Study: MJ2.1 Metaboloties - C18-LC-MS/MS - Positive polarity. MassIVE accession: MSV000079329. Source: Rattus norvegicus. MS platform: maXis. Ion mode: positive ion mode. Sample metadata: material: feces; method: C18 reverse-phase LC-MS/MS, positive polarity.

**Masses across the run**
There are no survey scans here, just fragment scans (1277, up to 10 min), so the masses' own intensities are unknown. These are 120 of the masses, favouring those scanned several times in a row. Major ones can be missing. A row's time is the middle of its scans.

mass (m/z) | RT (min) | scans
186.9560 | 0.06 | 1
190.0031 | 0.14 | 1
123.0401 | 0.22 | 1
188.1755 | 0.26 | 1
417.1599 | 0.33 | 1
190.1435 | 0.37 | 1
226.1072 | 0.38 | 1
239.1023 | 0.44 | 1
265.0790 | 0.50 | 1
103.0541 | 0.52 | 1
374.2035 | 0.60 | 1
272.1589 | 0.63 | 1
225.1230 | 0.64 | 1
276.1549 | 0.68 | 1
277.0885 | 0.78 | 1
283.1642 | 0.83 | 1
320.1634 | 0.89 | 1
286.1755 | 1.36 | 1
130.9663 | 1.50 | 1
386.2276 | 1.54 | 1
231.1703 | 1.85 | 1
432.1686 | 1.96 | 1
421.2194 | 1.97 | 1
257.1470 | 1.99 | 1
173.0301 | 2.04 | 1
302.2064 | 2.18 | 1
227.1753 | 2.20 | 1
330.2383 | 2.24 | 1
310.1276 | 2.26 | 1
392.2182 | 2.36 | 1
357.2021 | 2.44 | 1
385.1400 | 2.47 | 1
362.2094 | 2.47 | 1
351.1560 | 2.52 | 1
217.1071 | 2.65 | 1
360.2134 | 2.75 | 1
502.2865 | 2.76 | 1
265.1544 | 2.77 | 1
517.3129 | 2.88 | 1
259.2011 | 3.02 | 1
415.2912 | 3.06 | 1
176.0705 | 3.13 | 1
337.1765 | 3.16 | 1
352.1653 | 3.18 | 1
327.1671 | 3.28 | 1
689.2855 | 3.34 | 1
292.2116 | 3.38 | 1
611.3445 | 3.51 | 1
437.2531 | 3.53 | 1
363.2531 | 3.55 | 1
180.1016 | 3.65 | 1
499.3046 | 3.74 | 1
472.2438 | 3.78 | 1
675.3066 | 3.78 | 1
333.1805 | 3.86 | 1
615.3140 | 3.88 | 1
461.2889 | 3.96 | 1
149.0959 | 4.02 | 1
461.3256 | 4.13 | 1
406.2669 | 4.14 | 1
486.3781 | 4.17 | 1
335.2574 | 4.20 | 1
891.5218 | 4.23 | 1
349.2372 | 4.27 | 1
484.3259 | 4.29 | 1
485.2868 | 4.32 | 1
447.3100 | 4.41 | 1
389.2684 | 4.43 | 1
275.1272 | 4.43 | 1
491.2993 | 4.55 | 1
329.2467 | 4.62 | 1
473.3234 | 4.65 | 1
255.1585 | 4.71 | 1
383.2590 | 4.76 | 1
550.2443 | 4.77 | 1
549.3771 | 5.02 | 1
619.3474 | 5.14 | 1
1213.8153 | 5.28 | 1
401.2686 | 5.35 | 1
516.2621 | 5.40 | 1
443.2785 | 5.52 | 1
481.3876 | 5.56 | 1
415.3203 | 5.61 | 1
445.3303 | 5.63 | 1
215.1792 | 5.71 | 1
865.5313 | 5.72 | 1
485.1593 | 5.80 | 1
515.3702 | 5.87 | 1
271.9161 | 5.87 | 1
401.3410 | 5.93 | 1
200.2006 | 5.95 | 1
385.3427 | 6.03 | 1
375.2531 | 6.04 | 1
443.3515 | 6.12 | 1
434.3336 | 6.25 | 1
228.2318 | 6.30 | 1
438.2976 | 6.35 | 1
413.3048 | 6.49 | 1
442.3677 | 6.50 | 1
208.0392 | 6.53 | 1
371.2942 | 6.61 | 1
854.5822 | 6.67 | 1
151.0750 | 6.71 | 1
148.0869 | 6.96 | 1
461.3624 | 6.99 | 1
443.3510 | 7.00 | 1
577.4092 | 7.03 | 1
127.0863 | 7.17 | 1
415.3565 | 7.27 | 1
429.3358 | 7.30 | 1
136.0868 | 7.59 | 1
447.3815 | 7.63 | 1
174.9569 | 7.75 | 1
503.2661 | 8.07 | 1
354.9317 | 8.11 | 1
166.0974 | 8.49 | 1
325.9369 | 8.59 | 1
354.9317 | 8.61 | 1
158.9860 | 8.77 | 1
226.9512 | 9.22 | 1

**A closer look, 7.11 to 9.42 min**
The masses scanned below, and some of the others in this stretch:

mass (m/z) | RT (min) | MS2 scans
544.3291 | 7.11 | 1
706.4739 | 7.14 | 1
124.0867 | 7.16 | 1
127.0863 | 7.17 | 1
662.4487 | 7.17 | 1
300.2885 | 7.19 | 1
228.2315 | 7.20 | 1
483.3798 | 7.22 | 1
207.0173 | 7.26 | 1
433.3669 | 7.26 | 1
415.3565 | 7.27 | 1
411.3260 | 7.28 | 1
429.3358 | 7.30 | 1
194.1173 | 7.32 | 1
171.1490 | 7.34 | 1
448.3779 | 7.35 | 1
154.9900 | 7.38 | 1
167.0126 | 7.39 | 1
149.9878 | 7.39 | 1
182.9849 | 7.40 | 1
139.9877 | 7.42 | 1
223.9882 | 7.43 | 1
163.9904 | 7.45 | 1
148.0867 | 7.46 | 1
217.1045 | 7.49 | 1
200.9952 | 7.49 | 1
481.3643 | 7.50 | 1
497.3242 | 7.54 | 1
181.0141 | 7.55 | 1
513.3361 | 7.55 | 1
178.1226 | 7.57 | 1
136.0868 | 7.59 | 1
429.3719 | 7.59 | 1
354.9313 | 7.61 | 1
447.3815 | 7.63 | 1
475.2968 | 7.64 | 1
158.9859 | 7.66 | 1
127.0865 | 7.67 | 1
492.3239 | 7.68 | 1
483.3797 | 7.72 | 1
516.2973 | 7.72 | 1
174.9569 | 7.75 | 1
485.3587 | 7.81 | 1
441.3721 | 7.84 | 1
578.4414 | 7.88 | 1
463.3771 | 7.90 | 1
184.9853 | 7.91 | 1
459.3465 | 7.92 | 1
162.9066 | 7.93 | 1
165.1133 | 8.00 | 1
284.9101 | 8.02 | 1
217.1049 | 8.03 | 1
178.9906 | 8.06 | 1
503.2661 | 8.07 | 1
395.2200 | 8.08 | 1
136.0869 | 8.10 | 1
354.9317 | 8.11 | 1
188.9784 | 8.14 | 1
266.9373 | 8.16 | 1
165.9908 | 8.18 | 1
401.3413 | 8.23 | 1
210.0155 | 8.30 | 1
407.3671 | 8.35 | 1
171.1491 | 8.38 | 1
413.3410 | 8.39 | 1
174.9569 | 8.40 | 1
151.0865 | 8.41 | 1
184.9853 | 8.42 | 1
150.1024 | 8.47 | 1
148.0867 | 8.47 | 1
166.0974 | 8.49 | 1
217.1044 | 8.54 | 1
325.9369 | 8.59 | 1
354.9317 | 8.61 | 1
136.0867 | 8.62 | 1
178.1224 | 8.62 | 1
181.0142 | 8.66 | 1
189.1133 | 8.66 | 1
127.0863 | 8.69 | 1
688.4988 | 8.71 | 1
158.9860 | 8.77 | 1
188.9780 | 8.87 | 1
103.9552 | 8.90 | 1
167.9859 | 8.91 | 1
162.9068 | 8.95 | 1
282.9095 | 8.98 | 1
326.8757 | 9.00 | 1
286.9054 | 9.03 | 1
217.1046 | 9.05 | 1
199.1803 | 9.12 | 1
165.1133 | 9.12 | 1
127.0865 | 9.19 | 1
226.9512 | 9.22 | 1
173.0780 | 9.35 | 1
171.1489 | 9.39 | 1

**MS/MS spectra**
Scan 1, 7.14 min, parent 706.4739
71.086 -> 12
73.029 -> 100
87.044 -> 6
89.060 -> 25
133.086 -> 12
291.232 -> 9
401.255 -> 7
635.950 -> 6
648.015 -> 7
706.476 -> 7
Likely formula C36H64O12 ([M+NH4]+, ion C36H68NO12+). This scan alone may not settle the call.
Assigned peaks:
  71.086 C5H11+
  73.029 C3H5O2+
  87.044 C4H7O2+
  89.060 C4H9O2+
  133.086 C6H13O3+
  291.232 C19H31O2+
  401.255 C21H37O7+
  706.476 C36H68NO12+ precursor
Ranked candidates for C36H64O12 [M+NH4]+:
  CCCCCCCCCc1ccc(OCCOCCOCCOCCOCCOCCOCCOCCOCCOCCOC=O)cc1 (in silico), p=12%
  CCCCCCCCCc1ccc(OCCOCCOCCOCCOCCOCCOCCOCCOCCOCC(=O)OC)cc1, p=6%
  CCCCCCCCCc1ccc(OCCOCCOCCOCCOCCOCCOCCOCCOCCOCCC(=O)O)cc1, p=6%
  other, p=76%

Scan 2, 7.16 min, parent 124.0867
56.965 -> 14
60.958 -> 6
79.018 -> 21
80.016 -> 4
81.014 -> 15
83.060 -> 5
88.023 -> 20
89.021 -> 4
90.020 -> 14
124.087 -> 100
Tentative composition C6H10N3+.

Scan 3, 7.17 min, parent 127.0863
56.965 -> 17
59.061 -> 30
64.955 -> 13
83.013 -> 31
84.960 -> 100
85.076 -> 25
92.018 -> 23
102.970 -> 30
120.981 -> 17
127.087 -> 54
Likely formula C6H10N2O ([M+H]+, ion C6H11N2O+). Some main peaks are unassigned, so the spectrum may be mixed.

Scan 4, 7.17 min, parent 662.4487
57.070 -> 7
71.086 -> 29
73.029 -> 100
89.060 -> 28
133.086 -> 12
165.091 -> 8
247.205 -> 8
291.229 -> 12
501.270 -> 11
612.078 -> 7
Likely formula C34H60O11 ([M+NH4]+, ion C34H64NO11+). Class: Benzene and substituted derivatives.
Assigned peaks:
  57.070 C4H9+
  71.086 C5H11+
  73.029 C3H5O2+
  89.060 C4H9O2+
  133.086 C6H13O3+
  165.091 C10H13O2+
  247.205 C17H27O+
Ranked candidates for C34H60O11 [M+NH4]+:
  CCCCCCCCCc1ccc(OCCOCCOCCOCCOCCOCCOCCOCCOCCOC=O)cc1 (in silico), p=14%
  CCCCCCCCCc1ccc(OCCOCCOCCOCCOCCOCCOCCOCCOCCC(=O)O)cc1, p=13%
  CCCCCCCCCc1ccc(OCCOCCOCCOCCOCCOCCOCCOCCOCC(=O)OC)cc1, p=5%
  other, p=68%

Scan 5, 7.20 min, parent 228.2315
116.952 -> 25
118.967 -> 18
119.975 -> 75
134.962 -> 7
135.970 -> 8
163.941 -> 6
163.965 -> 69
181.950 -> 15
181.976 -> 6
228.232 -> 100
Likely inorganic or metal-containing ion.

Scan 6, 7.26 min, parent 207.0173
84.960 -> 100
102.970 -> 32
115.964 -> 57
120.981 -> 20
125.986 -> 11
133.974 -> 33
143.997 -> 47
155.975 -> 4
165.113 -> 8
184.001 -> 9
Likely inorganic or metal-containing ion.

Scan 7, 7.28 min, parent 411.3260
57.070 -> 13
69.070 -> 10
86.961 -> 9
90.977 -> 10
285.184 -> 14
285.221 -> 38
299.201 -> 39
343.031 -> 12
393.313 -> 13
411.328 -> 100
Tentative composition C28H43O2+.
Assigned peaks:
  57.070 C4H9+
  69.070 C5H9+
  285.221 C20H29O+
  299.201 C20H27O2+
  411.328 C28H43O2+ precursor
Ranked candidates for C28H42O2 [M+H]+:
  CC1=C(C)C(=O)c2cc(CCCC(C)CCCC(C)CCCC(C)C)ccc2C1=O, p=11%
  other, p=89%

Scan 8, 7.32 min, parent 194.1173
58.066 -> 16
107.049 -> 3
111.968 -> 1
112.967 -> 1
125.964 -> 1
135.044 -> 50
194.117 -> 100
[M]+ of C11H16NO2; best candidate, uncertain: (4-carboxyphenyl)methyl-trimethylazanium, C[N+](C)(C)Cc1ccc(C(=O)O)cc1.
Assigned peaks:
  58.066 C3H8N+
  107.049 C7H7O+ loss of C4H9NO
  135.044 C8H7O2+ loss of C3H9N
  194.117 C11H16NO2+ precursor
Ranked candidates for C11H16NO2 [M]+:
  (4-carboxyphenyl)methyl-trimethylazanium, C[N+](C)(C)Cc1ccc(C(=O)O)cc1, p=58%
  (3-carboxyphenyl)methyl-trimethylazanium, C[N+](C)(C)Cc1cccc(C(=O)O)c1, p=6%
  other, p=36%

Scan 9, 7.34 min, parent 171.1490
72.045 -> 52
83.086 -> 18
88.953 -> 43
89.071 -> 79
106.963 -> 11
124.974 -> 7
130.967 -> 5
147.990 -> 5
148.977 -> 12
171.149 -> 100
[M+H]+ of C9H18N2O; best candidate, uncertain: 3-Cyclohexyl-1,1-dimethylurea, CN(C)C(=O)NC1CCCCC1.
Assigned peaks:
  72.045 C3H6NO+ loss of C6H13N
  83.086 C6H11+ loss of C3H8N2O
  89.071 C3H9N2O+ loss of C6H10
  171.149 C9H19N2O+ precursor
Ranked candidates for C9H18N2O [M+H]+:
  3-Cyclohexyl-1,1-dimethylurea, CN(C)C(=O)NC1CCCCC1, p=54%
  other, p=46%

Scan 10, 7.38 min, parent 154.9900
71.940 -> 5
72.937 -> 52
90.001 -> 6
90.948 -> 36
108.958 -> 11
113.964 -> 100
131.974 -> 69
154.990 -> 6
Likely inorganic or metal-containing ion.

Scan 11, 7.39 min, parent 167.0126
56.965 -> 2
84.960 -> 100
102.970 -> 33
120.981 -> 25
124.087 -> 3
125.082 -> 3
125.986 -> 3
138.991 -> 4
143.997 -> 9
Likely inorganic or metal-containing ion.

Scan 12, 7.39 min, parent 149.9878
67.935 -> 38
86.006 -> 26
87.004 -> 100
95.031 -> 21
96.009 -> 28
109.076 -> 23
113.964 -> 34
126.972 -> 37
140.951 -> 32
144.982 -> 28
Likely inorganic or metal-containing ion. This scan alone may not settle the call.

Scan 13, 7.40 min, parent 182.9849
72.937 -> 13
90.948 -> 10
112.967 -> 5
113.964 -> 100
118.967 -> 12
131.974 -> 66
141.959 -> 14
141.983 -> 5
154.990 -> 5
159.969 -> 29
Likely inorganic or metal-containing ion.

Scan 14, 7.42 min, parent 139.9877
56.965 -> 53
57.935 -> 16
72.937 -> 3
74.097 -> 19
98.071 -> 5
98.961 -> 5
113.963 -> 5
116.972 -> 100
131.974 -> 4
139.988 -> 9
Likely inorganic or metal-containing ion.

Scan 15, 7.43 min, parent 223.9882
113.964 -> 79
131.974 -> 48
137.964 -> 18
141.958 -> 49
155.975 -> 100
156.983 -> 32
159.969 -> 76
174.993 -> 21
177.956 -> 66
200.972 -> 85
Likely inorganic or metal-containing ion.

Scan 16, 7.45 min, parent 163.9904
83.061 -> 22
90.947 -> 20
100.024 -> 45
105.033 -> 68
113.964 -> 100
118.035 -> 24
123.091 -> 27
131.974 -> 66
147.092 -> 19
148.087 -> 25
Likely inorganic or metal-containing ion.

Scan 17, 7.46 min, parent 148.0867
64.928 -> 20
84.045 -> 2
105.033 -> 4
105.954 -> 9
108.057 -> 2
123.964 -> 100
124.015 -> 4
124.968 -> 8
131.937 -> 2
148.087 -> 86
Tentative composition C8H10N3+. This spectrum alone may not be enough to confirm it. Some main peaks are unassigned, so the spectrum may be mixed.

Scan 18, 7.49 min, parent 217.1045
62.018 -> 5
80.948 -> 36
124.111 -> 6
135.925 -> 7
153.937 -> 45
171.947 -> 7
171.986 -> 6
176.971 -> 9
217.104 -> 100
Likely inorganic or metal-containing ion.

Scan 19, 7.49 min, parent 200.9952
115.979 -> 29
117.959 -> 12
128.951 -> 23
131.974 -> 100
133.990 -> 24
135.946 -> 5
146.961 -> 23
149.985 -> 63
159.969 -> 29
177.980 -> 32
Likely inorganic or metal-containing ion.

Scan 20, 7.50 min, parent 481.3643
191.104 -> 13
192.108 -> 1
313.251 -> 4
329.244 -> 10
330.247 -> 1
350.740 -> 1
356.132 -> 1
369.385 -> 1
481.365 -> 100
Likely formula C30H50O3 ([M+Na]+, ion C30H50NaO3+).
Assigned peaks:
  191.104 C10H16NaO2+
  313.251 C20H34NaO+
  329.244 C20H34NaO2+
  481.365 C30H50NaO3+ precursor

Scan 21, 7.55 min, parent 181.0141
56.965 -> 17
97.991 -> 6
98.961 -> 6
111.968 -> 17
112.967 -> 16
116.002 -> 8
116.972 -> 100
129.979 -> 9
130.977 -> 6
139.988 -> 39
Likely inorganic or metal-containing ion.

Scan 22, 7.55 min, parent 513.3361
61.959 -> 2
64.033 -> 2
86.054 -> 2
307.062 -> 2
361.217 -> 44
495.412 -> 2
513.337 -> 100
Ranked ion formulas (unconfirmed): C35H45O3+ 0.36.

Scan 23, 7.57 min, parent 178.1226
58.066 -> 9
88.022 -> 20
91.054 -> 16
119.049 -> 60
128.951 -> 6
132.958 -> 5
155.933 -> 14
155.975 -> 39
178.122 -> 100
Ion formula C11H16NO+; adduct and structure open.
Assigned peaks:
  58.066 C3H8N+
  91.054 C7H7+ loss of C4H9NO
  119.049 C8H7O+ loss of C3H9N
  178.122 C11H16NO+ precursor
Ranked candidates for C11H16NO [M]+:
  trimethyl(phenacyl)azanium, C[N+](C)(C)CC(=O)c1ccccc1, p=23%
  (3-formylphenyl)methyl-trimethylazanium, C[N+](C)(C)Cc1cccc(C=O)c1, p=18%
  (2-formylphenyl)methyl-trimethylazanium, C[N+](C)(C)Cc1ccccc1C=O, p=17%
  (4-formylphenyl)methyl-trimethylazanium, C[N+](C)(C)Cc1ccc(C=O)cc1, p=4%
  other, p=38%

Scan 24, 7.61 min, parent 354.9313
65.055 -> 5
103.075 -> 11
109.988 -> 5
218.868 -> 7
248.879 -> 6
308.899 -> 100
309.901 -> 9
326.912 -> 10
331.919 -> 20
Likely inorganic or metal-containing ion.

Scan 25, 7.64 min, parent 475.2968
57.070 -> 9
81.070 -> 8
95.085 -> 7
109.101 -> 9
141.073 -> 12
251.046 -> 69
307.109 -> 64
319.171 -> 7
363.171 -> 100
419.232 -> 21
[M+H]+ of C28H43O4P; best candidate, uncertain: bis(2,4-ditert-butylphenyl) hydrogen phosphate, CC(C)(C)c1ccc(OP(=O)(O)Oc2ccc(C(C)(C)C)cc2C(C)(C)C)c(C(C)(C)C)c1. Class: Organic phosphoric acids and derivatives.
Assigned peaks:
  57.070 C4H9+
  81.070 C6H9+
  95.085 C7H11+
  109.101 C8H13+
  251.046 C12H12O4P+
  307.109 C16H20O4P+
  363.171 C20H28O4P+
Ranked candidates for C28H43O4P [M+H]+:
  bis(2,4-ditert-butylphenyl) hydrogen phosphate, CC(C)(C)c1ccc(OP(=O)(O)Oc2ccc(C(C)(C)C)cc2C(C)(C)C)c(C(C)(C)C)c1, p=56%
  other, p=44%

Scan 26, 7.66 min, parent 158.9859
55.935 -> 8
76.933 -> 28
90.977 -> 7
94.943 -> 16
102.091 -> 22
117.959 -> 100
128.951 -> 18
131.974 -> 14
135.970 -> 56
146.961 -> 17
Likely inorganic or metal-containing ion.

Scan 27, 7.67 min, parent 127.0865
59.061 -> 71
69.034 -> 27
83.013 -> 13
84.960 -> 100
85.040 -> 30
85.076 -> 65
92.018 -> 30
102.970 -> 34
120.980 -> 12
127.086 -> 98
Likely formula C6H10N2O ([M+H]+, ion C6H11N2O+).
Assigned peaks:
  59.061 C2H7N2+ loss of C4H4O
  69.034 C4H5O+ loss of C2H6N2
  85.040 C3H5N2O+ loss of C3H6
  85.076 C4H9N2+ loss of C2H2O
  127.086 C6H11N2O+ precursor
Ranked candidates for C6H10N2O [M+H]+:
  2,4-dimethyl-4,5-dihydro-1H-pyrimidin-6-one, CC1=NC(C)CC(=O)N1, p=40%
  1,4-dimethyl-4,5-dihydropyrimidin-6-one, CC1CC(=O)N(C)C=N1, p=5%
  other, p=55%

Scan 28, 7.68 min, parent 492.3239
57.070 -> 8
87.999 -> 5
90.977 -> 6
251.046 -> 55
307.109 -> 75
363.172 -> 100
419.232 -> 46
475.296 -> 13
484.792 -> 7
Elutes with scan 25, and the two masses fit one molecule, C28H43O4P, as [M+H]+ there and [M+NH4]+ here. [M+NH4]+ of C28H43O4P; best candidate, uncertain: bis(2,4-ditert-butylphenyl) hydrogen phosphate, CC(C)(C)c1ccc(OP(=O)(O)Oc2ccc(C(C)(C)C)cc2C(C)(C)C)c(C(C)(C)C)c1. Class: Organic phosphoric acids and derivatives.
Assigned peaks:
  57.070 C4H9+
  251.046 C12H12O4P+
  307.109 C16H20O4P+
  363.172 C20H28O4P+
  475.296 C28H44O4P+ loss of NH3
Ranked candidates for C28H43O4P [M+NH4]+:
  bis(2,4-ditert-butylphenyl) hydrogen phosphate, CC(C)(C)c1ccc(OP(=O)(O)Oc2ccc(C(C)(C)C)cc2C(C)(C)C)c(C(C)(C)C)c1, p=64%
  bis(2,6-ditert-butylphenyl) hydrogen phosphate, CC(C)(C)c1cccc(C(C)(C)C)c1OP(=O)(O)Oc1c(C(C)(C)C)cccc1C(C)(C)C, p=4%
  bis(3,5-ditert-butylphenyl) hydrogen phosphate, CC(C)(C)c1cc(OP(=O)(O)Oc2cc(C(C)(C)C)cc(C(C)(C)C)c2)cc(C(C)(C)C)c1, p=3%
  other, p=29%

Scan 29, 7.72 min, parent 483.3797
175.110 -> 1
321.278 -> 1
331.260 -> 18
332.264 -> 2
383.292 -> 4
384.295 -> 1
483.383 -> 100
Tentative composition C30H52NaO3+. This scan alone may not settle the call.
Assigned peaks:
  175.110 C10H16NaO+
  321.278 C21H37O2+
  331.260 C20H36NaO2+
  383.292 C24H40NaO2+
  483.383 C30H52NaO3+ precursor
Ranked candidates for C30H52O3 [M+Na]+:
  Protopanaxadiol, CC(C)=CCCC(C)(O)C1CCC2(C)C1C(O)CC1C3(C)CCC(O)C(C)(C)C3CCC12C, p=30%
  other, p=70%

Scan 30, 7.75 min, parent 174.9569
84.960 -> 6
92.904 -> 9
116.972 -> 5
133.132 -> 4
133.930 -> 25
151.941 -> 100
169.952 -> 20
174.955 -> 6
Likely inorganic or metal-containing ion.

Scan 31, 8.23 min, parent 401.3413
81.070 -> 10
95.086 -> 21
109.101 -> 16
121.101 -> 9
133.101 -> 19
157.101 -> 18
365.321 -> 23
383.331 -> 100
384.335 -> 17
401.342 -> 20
Ion formula C27H45O2+; adduct and structure open. Class: Steroids and steroid derivatives.
Assigned peaks:
  81.070 C6H9+
  95.086 C7H11+
  109.101 C8H13+
  121.101 C9H13+
  133.101 C10H13+
  157.101 C12H13+
  365.321 C27H41+ loss of 2 H2O
  383.331 C27H43O+ loss of H2O
  401.342 C27H45O2+ precursor

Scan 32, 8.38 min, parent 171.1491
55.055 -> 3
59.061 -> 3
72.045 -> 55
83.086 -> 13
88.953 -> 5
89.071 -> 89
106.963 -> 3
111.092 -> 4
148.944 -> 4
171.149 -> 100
Likely formula C9H18N2O ([M+H]+, ion C9H19N2O+).
Assigned peaks:
  72.045 C3H6NO+ loss of C6H13N
  83.086 C6H11+ loss of C3H8N2O
  89.071 C3H9N2O+ loss of C6H10
  111.092 C6H11N2+ loss of C3H8O
  171.149 C9H19N2O+ precursor
Ranked candidates for C9H18N2O [M+H]+:
  3-Cyclohexyl-1,1-dimethylurea, CN(C)C(=O)NC1CCCCC1, p=28%
  other, p=72%

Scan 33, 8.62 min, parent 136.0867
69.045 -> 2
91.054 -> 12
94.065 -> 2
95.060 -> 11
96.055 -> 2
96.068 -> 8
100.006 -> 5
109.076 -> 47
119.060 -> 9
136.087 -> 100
Ion formula C7H10N3+; adduct and structure open.
Assigned peaks:
  69.045 C3H5N2+ loss of C4H5N
  94.065 C6H8N+ loss of CH2N2
  95.060 C5H7N2+ loss of C2H3N
  96.055 C4H6N3+ loss of C3H4
  109.076 C6H9N2+ loss of HCN
  119.060 C7H7N2+ loss of NH3
  136.087 C7H10N3+ precursor

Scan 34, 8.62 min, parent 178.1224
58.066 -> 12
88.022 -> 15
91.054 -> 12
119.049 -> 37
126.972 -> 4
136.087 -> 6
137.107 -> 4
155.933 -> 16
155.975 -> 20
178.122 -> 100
Ion formula C11H16NO+; adduct and structure open.
Assigned peaks:
  58.066 C3H8N+
  91.054 C7H7+ loss of C4H9NO
  119.049 C8H7O+ loss of C3H9N
  178.122 C11H16NO+ precursor
Ranked candidates for C11H16NO [M]+:
  trimethyl(phenacyl)azanium, C[N+](C)(C)CC(=O)c1ccccc1, p=40%
  (2-formylphenyl)methyl-trimethylazanium, C[N+](C)(C)Cc1ccccc1C=O, p=14%
  (3-formylphenyl)methyl-trimethylazanium, C[N+](C)(C)Cc1cccc(C=O)c1, p=10%
  (4-formylphenyl)methyl-trimethylazanium, C[N+](C)(C)Cc1ccc(C=O)cc1, p=3%
  other, p=33%

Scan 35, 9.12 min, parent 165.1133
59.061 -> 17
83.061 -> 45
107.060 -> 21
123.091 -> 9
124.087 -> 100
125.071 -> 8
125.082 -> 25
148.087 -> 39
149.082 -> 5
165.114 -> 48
Ion formula C8H13N4+; adduct and structure open.
Assigned peaks:
  59.061 C2H7N2+
  83.061 C4H7N2+ loss of C4H6N2
  107.060 C6H7N2+ loss of C2H6N2
  123.091 C7H11N2+ loss of CH2N2
  124.087 C6H10N3+ loss of C2H3N
  125.082 C5H9N4+ loss of C3H4
  148.087 C8H10N3+ loss of NH3
  149.082 C7H9N4+ loss of CH4
  165.114 C8H13N4+ precursor

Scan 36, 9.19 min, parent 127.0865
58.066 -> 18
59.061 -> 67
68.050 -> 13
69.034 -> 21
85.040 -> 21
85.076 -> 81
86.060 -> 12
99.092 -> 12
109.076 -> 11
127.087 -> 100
Ion formula C6H11N2O+; adduct and structure open.
Assigned peaks:
  58.066 C3H8N+ loss of C3H3NO
  59.061 C2H7N2+ loss of C4H4O
  68.050 C4H6N+ loss of C2H5NO
  69.034 C4H5O+ loss of C2H6N2
  85.040 C3H5N2O+ loss of C3H6
  85.076 C4H9N2+ loss of C2H2O
  86.060 C4H8NO+ loss of C2H3N
  99.092 C5H11N2+ loss of CO
  109.076 C6H9N2+ loss of H2O
  127.087 C6H11N2O+ precursor

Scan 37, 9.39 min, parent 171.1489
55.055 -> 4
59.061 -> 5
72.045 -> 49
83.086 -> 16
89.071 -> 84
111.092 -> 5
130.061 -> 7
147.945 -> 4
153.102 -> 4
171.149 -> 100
Likely formula C9H18N2O ([M+H]+, ion C9H19N2O+).
Assigned peaks:
  55.055 C4H7+
  59.061 C2H7N2+
  72.045 C3H6NO+ loss of C6H13N
  83.086 C6H11+ loss of C3H8N2O
  89.071 C3H9N2O+ loss of C6H10
  111.092 C6H11N2+ loss of C3H8O
  171.149 C9H19N2O+ precursor
Ranked candidates for C9H18N2O [M+H]+:
  3-Cyclohexyl-1,1-dimethylurea, CN(C)C(=O)NC1CCCCC1, p=28%
  other, p=72%

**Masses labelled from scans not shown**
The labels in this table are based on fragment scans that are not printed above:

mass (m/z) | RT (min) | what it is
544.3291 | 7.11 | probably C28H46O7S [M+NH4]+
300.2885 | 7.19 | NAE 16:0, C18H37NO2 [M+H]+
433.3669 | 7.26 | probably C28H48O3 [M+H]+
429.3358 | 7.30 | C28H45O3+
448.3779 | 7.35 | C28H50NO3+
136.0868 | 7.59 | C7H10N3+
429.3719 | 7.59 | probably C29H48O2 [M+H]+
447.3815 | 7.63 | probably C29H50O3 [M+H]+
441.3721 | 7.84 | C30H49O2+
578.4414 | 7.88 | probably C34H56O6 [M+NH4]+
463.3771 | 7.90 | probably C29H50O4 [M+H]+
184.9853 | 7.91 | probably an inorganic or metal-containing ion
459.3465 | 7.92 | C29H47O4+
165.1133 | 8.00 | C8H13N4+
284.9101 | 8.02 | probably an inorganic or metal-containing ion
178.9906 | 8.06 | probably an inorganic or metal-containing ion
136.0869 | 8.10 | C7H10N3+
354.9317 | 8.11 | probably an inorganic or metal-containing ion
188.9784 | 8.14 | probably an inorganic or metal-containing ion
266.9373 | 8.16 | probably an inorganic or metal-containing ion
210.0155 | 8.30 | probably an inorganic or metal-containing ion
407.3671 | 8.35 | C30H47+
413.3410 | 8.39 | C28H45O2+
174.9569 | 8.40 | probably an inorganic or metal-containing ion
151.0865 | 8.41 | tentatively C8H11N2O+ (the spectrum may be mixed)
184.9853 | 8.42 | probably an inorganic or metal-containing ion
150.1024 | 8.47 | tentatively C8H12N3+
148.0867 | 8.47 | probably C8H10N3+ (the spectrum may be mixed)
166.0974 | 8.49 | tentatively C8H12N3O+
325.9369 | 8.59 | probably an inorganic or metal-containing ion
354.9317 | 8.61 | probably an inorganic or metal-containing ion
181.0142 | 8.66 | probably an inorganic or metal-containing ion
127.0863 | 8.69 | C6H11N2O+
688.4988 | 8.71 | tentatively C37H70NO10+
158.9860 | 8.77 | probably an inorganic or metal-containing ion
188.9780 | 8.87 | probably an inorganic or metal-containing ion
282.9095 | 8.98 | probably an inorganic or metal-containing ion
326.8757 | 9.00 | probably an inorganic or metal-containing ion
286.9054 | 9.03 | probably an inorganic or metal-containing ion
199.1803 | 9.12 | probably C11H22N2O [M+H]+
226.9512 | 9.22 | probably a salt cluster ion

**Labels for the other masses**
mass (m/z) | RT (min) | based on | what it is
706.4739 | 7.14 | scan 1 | probably C36H64O12 [M+NH4]+
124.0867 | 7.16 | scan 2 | tentatively C6H10N3+
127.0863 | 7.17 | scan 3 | probably C6H10N2O [M+H]+ (the spectrum may be mixed)
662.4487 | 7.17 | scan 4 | probably C34H60O11 [M+NH4]+
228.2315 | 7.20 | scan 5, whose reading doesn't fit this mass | not assigned
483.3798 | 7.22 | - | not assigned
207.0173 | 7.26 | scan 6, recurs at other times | probably an inorganic or metal-containing ion (perhaps background, or a peak's tail)
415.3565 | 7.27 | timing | probably [M+H-H2O]+ of the molecule that gives 433.3669 (C28H48O3)
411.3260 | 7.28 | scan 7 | tentatively C28H43O2+
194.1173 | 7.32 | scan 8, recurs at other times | tentatively (4-carboxyphenyl)methyl-trimethylazanium, C11H16NO2 [M]+, usually a lab contaminant (perhaps background, or a peak's tail)
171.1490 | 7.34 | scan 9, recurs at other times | tentatively 3-Cyclohexyl-1,1-dimethylurea, C9H18N2O [M+H]+ (perhaps background, or a peak's tail)
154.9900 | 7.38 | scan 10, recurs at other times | probably an inorganic or metal-containing ion (perhaps background, or a peak's tail)
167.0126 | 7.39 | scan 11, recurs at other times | probably an inorganic or metal-containing ion (perhaps background, or a peak's tail)
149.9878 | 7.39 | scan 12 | probably an inorganic or metal-containing ion
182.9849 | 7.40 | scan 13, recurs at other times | probably an inorganic or metal-containing ion (perhaps background, or a peak's tail)
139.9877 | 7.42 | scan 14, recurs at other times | probably an inorganic or metal-containing ion (perhaps background, or a peak's tail)
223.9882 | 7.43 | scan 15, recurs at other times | probably an inorganic or metal-containing ion (perhaps background, or a peak's tail)
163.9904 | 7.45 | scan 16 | probably an inorganic or metal-containing ion
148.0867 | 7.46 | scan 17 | tentatively C8H10N3+ (the spectrum may be mixed)
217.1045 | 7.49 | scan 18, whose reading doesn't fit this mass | not assigned
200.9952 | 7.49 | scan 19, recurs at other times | probably an inorganic or metal-containing ion (perhaps background, or a peak's tail)
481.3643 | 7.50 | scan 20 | probably C30H50O3 [M+Na]+
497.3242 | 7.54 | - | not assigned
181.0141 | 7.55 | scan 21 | probably an inorganic or metal-containing ion
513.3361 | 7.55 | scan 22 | not assigned
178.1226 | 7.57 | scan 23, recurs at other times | C11H16NO+ (perhaps background, or a peak's tail)
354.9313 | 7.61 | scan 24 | probably an inorganic or metal-containing ion
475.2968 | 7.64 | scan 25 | tentatively bis(2,4-ditert-butylphenyl) hydrogen phosphate, C28H43O4P [M+H]+, usually a lab contaminant
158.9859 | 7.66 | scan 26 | probably an inorganic or metal-containing ion
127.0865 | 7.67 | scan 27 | probably C6H10N2O [M+H]+
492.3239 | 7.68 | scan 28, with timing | probably [M+NH4]+ of the molecule that gives 475.2968 (C28H43O4P), usually a lab contaminant
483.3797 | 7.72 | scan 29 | tentatively C30H52NaO3+
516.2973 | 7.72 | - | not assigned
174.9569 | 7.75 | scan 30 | probably an inorganic or metal-containing ion
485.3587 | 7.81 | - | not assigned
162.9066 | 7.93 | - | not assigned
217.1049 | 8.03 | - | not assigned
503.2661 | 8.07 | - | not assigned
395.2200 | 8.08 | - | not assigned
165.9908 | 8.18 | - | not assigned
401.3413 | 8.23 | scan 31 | C27H45O2+
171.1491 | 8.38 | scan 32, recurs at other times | probably C9H18N2O [M+H]+ (perhaps background, or a peak's tail)
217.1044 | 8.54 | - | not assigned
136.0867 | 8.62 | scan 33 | C7H10N3+
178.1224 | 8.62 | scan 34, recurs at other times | C11H16NO+ (perhaps background, or a peak's tail)
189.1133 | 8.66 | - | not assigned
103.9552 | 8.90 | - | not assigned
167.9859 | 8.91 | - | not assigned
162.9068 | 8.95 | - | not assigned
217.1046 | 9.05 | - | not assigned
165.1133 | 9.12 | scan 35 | C8H13N4+
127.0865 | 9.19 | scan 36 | C6H11N2O+
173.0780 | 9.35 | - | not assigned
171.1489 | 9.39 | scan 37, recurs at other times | probably C9H18N2O [M+H]+ (perhaps background, or a peak's tail)

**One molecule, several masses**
- At 7.26 min, 2 masses probably come from one molecule, C28H48O3: 433.3669 [M+H]+ and 415.3565 [M+H-H2O]+.
- At 7.64 min, 2 masses probably come from one molecule, tentatively bis(2,4-ditert-butylphenyl) hydrogen phosphate (C28H43O4P), usually a lab contaminant: 475.2968 [M+H]+ and 492.3239 [M+NH4]+.